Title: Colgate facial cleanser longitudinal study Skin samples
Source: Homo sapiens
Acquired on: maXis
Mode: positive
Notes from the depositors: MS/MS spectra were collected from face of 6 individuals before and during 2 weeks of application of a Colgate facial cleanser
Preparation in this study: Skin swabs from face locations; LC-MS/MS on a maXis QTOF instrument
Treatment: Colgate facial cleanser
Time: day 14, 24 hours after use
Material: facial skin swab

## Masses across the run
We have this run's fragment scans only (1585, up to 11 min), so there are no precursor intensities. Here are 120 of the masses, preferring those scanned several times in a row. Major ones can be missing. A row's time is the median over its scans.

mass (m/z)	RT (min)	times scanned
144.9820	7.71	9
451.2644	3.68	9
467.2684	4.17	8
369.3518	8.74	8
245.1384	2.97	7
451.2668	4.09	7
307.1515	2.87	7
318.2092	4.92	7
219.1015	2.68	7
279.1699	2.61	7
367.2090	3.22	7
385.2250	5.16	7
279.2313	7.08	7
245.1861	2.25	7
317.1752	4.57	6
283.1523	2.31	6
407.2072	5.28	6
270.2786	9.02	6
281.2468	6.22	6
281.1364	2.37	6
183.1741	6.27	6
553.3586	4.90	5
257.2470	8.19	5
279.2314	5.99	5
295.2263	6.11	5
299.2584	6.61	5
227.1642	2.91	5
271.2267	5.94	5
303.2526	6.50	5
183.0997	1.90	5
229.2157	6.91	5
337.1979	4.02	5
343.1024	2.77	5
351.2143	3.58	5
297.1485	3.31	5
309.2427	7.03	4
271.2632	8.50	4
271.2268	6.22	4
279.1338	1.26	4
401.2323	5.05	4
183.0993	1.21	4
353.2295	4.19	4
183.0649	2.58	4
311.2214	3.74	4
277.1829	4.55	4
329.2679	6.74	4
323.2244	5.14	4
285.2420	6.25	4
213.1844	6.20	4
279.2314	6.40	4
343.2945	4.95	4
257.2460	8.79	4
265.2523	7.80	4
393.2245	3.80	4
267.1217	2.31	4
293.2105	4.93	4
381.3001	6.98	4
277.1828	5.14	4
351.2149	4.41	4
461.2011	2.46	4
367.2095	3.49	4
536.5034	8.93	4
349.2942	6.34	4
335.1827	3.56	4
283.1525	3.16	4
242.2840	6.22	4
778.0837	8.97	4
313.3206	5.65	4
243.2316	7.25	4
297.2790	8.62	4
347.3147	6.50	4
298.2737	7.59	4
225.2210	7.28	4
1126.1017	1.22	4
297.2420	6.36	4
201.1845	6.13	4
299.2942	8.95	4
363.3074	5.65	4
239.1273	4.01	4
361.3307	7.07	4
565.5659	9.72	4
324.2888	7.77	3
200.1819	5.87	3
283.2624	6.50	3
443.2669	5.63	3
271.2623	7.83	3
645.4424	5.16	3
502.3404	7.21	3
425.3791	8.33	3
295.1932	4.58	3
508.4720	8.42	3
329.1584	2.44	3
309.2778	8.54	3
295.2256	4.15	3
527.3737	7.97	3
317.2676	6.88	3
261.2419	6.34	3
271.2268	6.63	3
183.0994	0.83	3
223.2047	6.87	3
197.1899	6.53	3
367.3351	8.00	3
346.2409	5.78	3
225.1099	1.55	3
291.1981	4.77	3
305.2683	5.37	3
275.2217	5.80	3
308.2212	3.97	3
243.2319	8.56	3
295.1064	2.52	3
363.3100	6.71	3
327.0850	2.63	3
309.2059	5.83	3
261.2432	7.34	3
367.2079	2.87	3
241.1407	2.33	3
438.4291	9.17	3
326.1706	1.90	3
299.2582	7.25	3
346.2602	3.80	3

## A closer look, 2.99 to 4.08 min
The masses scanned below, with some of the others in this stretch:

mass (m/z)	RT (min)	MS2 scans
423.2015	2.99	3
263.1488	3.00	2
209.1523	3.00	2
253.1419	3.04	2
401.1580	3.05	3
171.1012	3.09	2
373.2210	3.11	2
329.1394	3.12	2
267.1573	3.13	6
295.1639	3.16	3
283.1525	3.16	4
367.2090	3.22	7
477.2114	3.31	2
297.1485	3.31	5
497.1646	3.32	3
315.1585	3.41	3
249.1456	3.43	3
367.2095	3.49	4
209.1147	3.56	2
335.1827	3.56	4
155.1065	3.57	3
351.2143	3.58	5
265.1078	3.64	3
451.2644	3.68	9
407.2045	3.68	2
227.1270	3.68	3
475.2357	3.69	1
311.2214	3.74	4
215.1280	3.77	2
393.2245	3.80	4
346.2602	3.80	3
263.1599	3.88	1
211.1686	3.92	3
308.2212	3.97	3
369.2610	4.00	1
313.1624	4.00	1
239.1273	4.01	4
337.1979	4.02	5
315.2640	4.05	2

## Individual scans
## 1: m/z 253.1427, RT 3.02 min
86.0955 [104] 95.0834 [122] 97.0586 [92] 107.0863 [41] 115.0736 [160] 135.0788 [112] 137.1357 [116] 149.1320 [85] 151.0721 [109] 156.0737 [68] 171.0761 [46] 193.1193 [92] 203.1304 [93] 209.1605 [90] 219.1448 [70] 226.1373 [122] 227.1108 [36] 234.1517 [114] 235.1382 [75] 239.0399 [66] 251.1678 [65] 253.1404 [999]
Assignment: Precursor loses C6H10O4 to 107.0863. Low-mass fragments fit 149.1320 C11H17+, 107.0863 C8H11+, 86.0955 C5H12N+. Commonly read as 86.0955 (leucine or isoleucine immonium), though other structures fit. No confident formula. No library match.

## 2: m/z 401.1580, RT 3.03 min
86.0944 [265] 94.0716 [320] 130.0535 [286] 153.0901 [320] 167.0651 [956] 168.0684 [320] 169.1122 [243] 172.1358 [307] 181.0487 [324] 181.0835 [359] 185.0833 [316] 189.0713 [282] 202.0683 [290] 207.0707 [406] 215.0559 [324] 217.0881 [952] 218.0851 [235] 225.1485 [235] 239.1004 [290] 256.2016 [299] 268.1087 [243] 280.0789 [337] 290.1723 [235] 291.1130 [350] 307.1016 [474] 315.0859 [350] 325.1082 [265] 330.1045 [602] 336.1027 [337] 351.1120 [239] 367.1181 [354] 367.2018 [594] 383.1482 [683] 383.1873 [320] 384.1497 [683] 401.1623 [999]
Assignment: Precursor loses H2O to 383.1482. No confident formula. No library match.

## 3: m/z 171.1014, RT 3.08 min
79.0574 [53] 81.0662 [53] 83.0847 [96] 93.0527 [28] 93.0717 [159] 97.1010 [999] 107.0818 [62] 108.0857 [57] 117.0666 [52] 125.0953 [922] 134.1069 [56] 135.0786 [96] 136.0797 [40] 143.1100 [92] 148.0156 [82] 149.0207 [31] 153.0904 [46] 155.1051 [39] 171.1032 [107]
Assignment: The ion is C9H15O3+. A better scan would help confirm this. Confidence 0.98.
Assigned peaks: 171.1032 = precursor; 153.0904 = C9H13O2+ (loss of H2O); 125.0953 = C8H13O+ (loss of CH2O2); 97.1010 = C7H13+ (loss of C2H2O3); 83.0847 = C6H11+ (loss of C3H4O3)

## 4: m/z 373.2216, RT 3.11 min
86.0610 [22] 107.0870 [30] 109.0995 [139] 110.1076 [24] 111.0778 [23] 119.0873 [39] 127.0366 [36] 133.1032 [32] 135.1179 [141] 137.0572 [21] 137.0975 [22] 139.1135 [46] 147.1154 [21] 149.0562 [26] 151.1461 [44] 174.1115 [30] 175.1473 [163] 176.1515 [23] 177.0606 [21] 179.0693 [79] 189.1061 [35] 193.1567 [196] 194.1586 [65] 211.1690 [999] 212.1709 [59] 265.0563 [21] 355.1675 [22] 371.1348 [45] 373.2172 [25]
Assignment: Likely formula C19H32O7 ([M+H]+, ion C19H33O7+). A better scan would help confirm this. Confidence 0.86.
Assigned peaks: 373.2172 = precursor; 211.1690 = C13H23O2+ (loss of C6H10O5); 179.0693 = C10H11O3+; 175.1473 = C13H19+ (loss of C6H14O7); 135.1179 = C10H15+

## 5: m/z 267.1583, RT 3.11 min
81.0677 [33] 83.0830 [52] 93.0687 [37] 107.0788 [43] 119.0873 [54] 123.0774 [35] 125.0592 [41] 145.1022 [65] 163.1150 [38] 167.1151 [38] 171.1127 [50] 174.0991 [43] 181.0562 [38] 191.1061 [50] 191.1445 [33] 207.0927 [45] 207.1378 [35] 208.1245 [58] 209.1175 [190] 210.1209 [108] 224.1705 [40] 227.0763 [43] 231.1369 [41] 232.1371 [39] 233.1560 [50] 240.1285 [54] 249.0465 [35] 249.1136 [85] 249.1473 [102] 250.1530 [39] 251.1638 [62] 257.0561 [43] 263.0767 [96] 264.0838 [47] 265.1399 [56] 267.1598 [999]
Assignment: Likely formula C15H22O4 ([M+H]+, ion C15H23O4+).

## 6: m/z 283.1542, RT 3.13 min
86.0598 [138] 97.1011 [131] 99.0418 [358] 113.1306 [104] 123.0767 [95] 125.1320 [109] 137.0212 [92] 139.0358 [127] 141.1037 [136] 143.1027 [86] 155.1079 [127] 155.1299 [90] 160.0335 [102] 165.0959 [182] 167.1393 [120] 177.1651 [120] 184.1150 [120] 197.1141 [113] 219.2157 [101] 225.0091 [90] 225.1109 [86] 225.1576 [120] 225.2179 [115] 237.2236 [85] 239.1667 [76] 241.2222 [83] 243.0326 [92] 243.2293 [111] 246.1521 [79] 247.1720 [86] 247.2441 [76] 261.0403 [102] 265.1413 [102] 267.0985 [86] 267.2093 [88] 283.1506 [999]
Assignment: Low-mass fragments fit 125.1320 C9H17+, 97.1011 C7H13+, 86.0598 C4H8NO+. No confident formula. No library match.

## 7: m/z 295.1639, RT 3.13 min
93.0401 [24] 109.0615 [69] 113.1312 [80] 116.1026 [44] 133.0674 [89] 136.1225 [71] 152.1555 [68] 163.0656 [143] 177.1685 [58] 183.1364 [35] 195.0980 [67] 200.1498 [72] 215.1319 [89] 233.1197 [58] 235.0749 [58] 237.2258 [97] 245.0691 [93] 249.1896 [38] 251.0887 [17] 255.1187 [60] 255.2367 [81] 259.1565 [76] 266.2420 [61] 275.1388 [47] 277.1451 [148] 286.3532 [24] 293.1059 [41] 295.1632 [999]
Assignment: Ion formula probably C15H23N2O4+. A better scan would help confirm this.

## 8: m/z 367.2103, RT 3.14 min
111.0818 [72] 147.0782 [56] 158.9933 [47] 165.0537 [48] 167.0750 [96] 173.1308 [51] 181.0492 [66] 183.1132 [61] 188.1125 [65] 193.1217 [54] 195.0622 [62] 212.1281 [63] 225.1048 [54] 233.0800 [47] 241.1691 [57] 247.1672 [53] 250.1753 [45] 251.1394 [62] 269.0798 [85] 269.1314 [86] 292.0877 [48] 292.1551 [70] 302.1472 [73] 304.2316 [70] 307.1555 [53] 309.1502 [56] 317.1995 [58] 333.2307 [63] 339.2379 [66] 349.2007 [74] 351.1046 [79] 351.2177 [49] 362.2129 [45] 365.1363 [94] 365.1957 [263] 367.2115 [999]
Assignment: Ion formula probably C18H32NaO6+. A better scan would help confirm this.

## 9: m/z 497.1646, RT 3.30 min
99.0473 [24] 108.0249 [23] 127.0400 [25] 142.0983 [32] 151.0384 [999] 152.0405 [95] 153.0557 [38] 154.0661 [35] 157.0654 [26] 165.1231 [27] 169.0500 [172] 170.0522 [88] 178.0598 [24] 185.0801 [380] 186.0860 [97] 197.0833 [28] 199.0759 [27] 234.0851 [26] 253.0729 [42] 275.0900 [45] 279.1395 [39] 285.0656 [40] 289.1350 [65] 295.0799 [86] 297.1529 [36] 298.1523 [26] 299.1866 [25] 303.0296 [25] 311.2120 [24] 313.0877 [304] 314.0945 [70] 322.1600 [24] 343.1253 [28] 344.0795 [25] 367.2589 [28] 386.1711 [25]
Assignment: Likely formula C23H28O12 ([M+H]+, ion C23H29O12+). Confidence 0.94. Class: Tannins.
Assigned peaks: 295.0799 = C14H15O7+; 275.0900 = C15H15O5+; 185.0801 = C9H13O4+; 169.0500 = C8H9O4+; 151.0384 = C8H7O3+
Chance of each structure for C23H28O12 [M+H]+: COc1cc(C(=O)OCC2OC(Oc3cc(OC)c(OC)c(OC)c3)C(O)C(O)C2O)ccc1O, p=0.52; something else, p=0.48

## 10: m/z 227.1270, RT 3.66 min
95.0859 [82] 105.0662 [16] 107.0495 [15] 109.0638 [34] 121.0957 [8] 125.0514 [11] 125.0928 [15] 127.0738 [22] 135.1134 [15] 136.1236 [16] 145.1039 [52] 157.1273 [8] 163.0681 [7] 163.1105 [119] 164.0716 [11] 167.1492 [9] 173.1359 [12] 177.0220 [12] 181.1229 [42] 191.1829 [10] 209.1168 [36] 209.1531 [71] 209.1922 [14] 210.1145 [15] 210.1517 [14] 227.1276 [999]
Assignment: The ion is C12H19O4+. Confidence 0.96.
Assigned peaks: 227.1276 = precursor; 209.1168 = C12H17O3+ (loss of H2O); 181.1229 = C11H17O2+ (loss of CH2O2); 163.1105 = C11H15O+ (loss of CH2O2 + H2O); 127.0738 = C7H11O2+ (loss of C5H8O2); 109.0638 = C7H9O+ (loss of C5H10O3); 107.0495 = C7H7O+ (loss of C5H12O3); 95.0859 = C7H11+ (loss of C5H8O4)

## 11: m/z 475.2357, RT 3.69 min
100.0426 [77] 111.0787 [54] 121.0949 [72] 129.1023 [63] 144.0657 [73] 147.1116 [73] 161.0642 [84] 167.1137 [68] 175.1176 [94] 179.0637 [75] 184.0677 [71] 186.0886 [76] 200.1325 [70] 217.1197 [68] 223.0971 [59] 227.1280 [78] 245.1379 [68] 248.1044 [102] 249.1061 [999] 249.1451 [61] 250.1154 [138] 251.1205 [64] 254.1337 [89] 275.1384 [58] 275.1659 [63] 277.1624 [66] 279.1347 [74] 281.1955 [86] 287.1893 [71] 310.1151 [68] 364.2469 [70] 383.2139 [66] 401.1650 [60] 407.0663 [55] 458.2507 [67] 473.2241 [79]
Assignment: Low-mass fragments fit 147.1116 C6H15N2O2+, 144.0657 C6H10NO3+. No confident formula. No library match.

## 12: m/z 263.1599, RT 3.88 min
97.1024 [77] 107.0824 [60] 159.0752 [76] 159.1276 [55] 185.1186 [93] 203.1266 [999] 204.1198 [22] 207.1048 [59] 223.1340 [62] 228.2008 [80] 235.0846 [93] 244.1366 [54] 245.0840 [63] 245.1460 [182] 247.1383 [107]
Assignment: Tentative formulas, best first: C11H23N2O5+ 0.60. If right, neutral C11H22N2O5, [M+H]+. Assuming C11H23N2O5+: fragment formulas: 203.1266 C10H19O4+, 159.0752 C6H11N2O3+, 107.0824 C3H11N2O2+. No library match.

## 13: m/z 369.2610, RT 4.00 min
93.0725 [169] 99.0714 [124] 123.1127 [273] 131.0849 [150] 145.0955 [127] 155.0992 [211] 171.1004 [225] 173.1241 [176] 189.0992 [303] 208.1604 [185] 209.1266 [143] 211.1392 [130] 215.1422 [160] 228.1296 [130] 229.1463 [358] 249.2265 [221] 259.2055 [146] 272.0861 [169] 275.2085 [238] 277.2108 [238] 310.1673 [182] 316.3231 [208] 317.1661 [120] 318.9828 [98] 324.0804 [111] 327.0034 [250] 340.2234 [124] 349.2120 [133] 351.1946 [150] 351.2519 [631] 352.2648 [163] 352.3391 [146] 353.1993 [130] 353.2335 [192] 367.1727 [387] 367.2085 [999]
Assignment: Ion formula probably C21H37O5+. A better scan would help confirm this. Some main peaks are unassigned, so the spectrum may be mixed.

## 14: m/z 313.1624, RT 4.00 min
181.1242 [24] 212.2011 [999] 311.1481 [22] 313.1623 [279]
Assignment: Ion formula probably C14H26NaO6+. Another ion of the same compound would help confirm this. Some main peaks are unassigned, so the spectrum may be mixed.

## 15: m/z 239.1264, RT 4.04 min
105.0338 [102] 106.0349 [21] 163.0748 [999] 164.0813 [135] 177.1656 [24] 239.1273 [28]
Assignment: Likely formula C13H18O4 ([M+H]+, ion C13H19O4+). Confidence 1.00. Class: Benzene and substituted derivatives.
Assigned peaks: 239.1273 = precursor; 163.0748 = C10H11O2+ (loss of C3H8O2); 105.0338 = C7H5O+ (loss of C6H14O3)

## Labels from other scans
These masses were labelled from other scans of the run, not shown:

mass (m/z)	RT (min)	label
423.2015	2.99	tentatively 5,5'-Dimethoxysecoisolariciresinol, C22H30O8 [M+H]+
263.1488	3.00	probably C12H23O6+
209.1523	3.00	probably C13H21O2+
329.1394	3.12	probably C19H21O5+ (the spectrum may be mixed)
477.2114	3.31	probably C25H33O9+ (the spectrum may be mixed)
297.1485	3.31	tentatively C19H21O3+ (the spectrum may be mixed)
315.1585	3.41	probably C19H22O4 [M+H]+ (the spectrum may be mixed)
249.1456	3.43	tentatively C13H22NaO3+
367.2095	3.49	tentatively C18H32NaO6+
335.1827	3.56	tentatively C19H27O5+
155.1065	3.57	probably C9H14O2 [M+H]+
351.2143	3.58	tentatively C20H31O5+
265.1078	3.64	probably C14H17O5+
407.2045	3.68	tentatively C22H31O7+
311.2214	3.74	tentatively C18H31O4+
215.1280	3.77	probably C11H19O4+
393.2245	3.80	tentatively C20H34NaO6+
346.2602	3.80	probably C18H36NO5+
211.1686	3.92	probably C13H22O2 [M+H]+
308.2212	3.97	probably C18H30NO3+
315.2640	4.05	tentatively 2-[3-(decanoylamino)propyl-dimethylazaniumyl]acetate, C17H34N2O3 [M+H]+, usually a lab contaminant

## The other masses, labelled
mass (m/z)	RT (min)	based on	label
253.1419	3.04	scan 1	unassigned
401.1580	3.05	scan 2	unassigned
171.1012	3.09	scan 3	probably C9H15O3+
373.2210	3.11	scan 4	probably C19H32O7 [M+H]+
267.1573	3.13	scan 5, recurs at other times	probably C15H22O4 [M+H]+ (perhaps background, or a peak's tail)
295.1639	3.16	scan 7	tentatively C15H23N2O4+
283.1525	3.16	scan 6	unassigned
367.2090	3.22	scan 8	tentatively C18H32NaO6+
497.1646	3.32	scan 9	probably C23H28O12 [M+H]+
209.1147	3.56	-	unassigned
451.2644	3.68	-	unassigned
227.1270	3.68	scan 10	C12H19O4+
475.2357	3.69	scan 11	unassigned
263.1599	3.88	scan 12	unassigned
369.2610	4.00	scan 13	tentatively C21H37O5+ (the spectrum may be mixed)
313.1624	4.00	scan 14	tentatively C14H26NaO6+ (the spectrum may be mixed)
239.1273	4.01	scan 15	probably C13H18O4 [M+H]+
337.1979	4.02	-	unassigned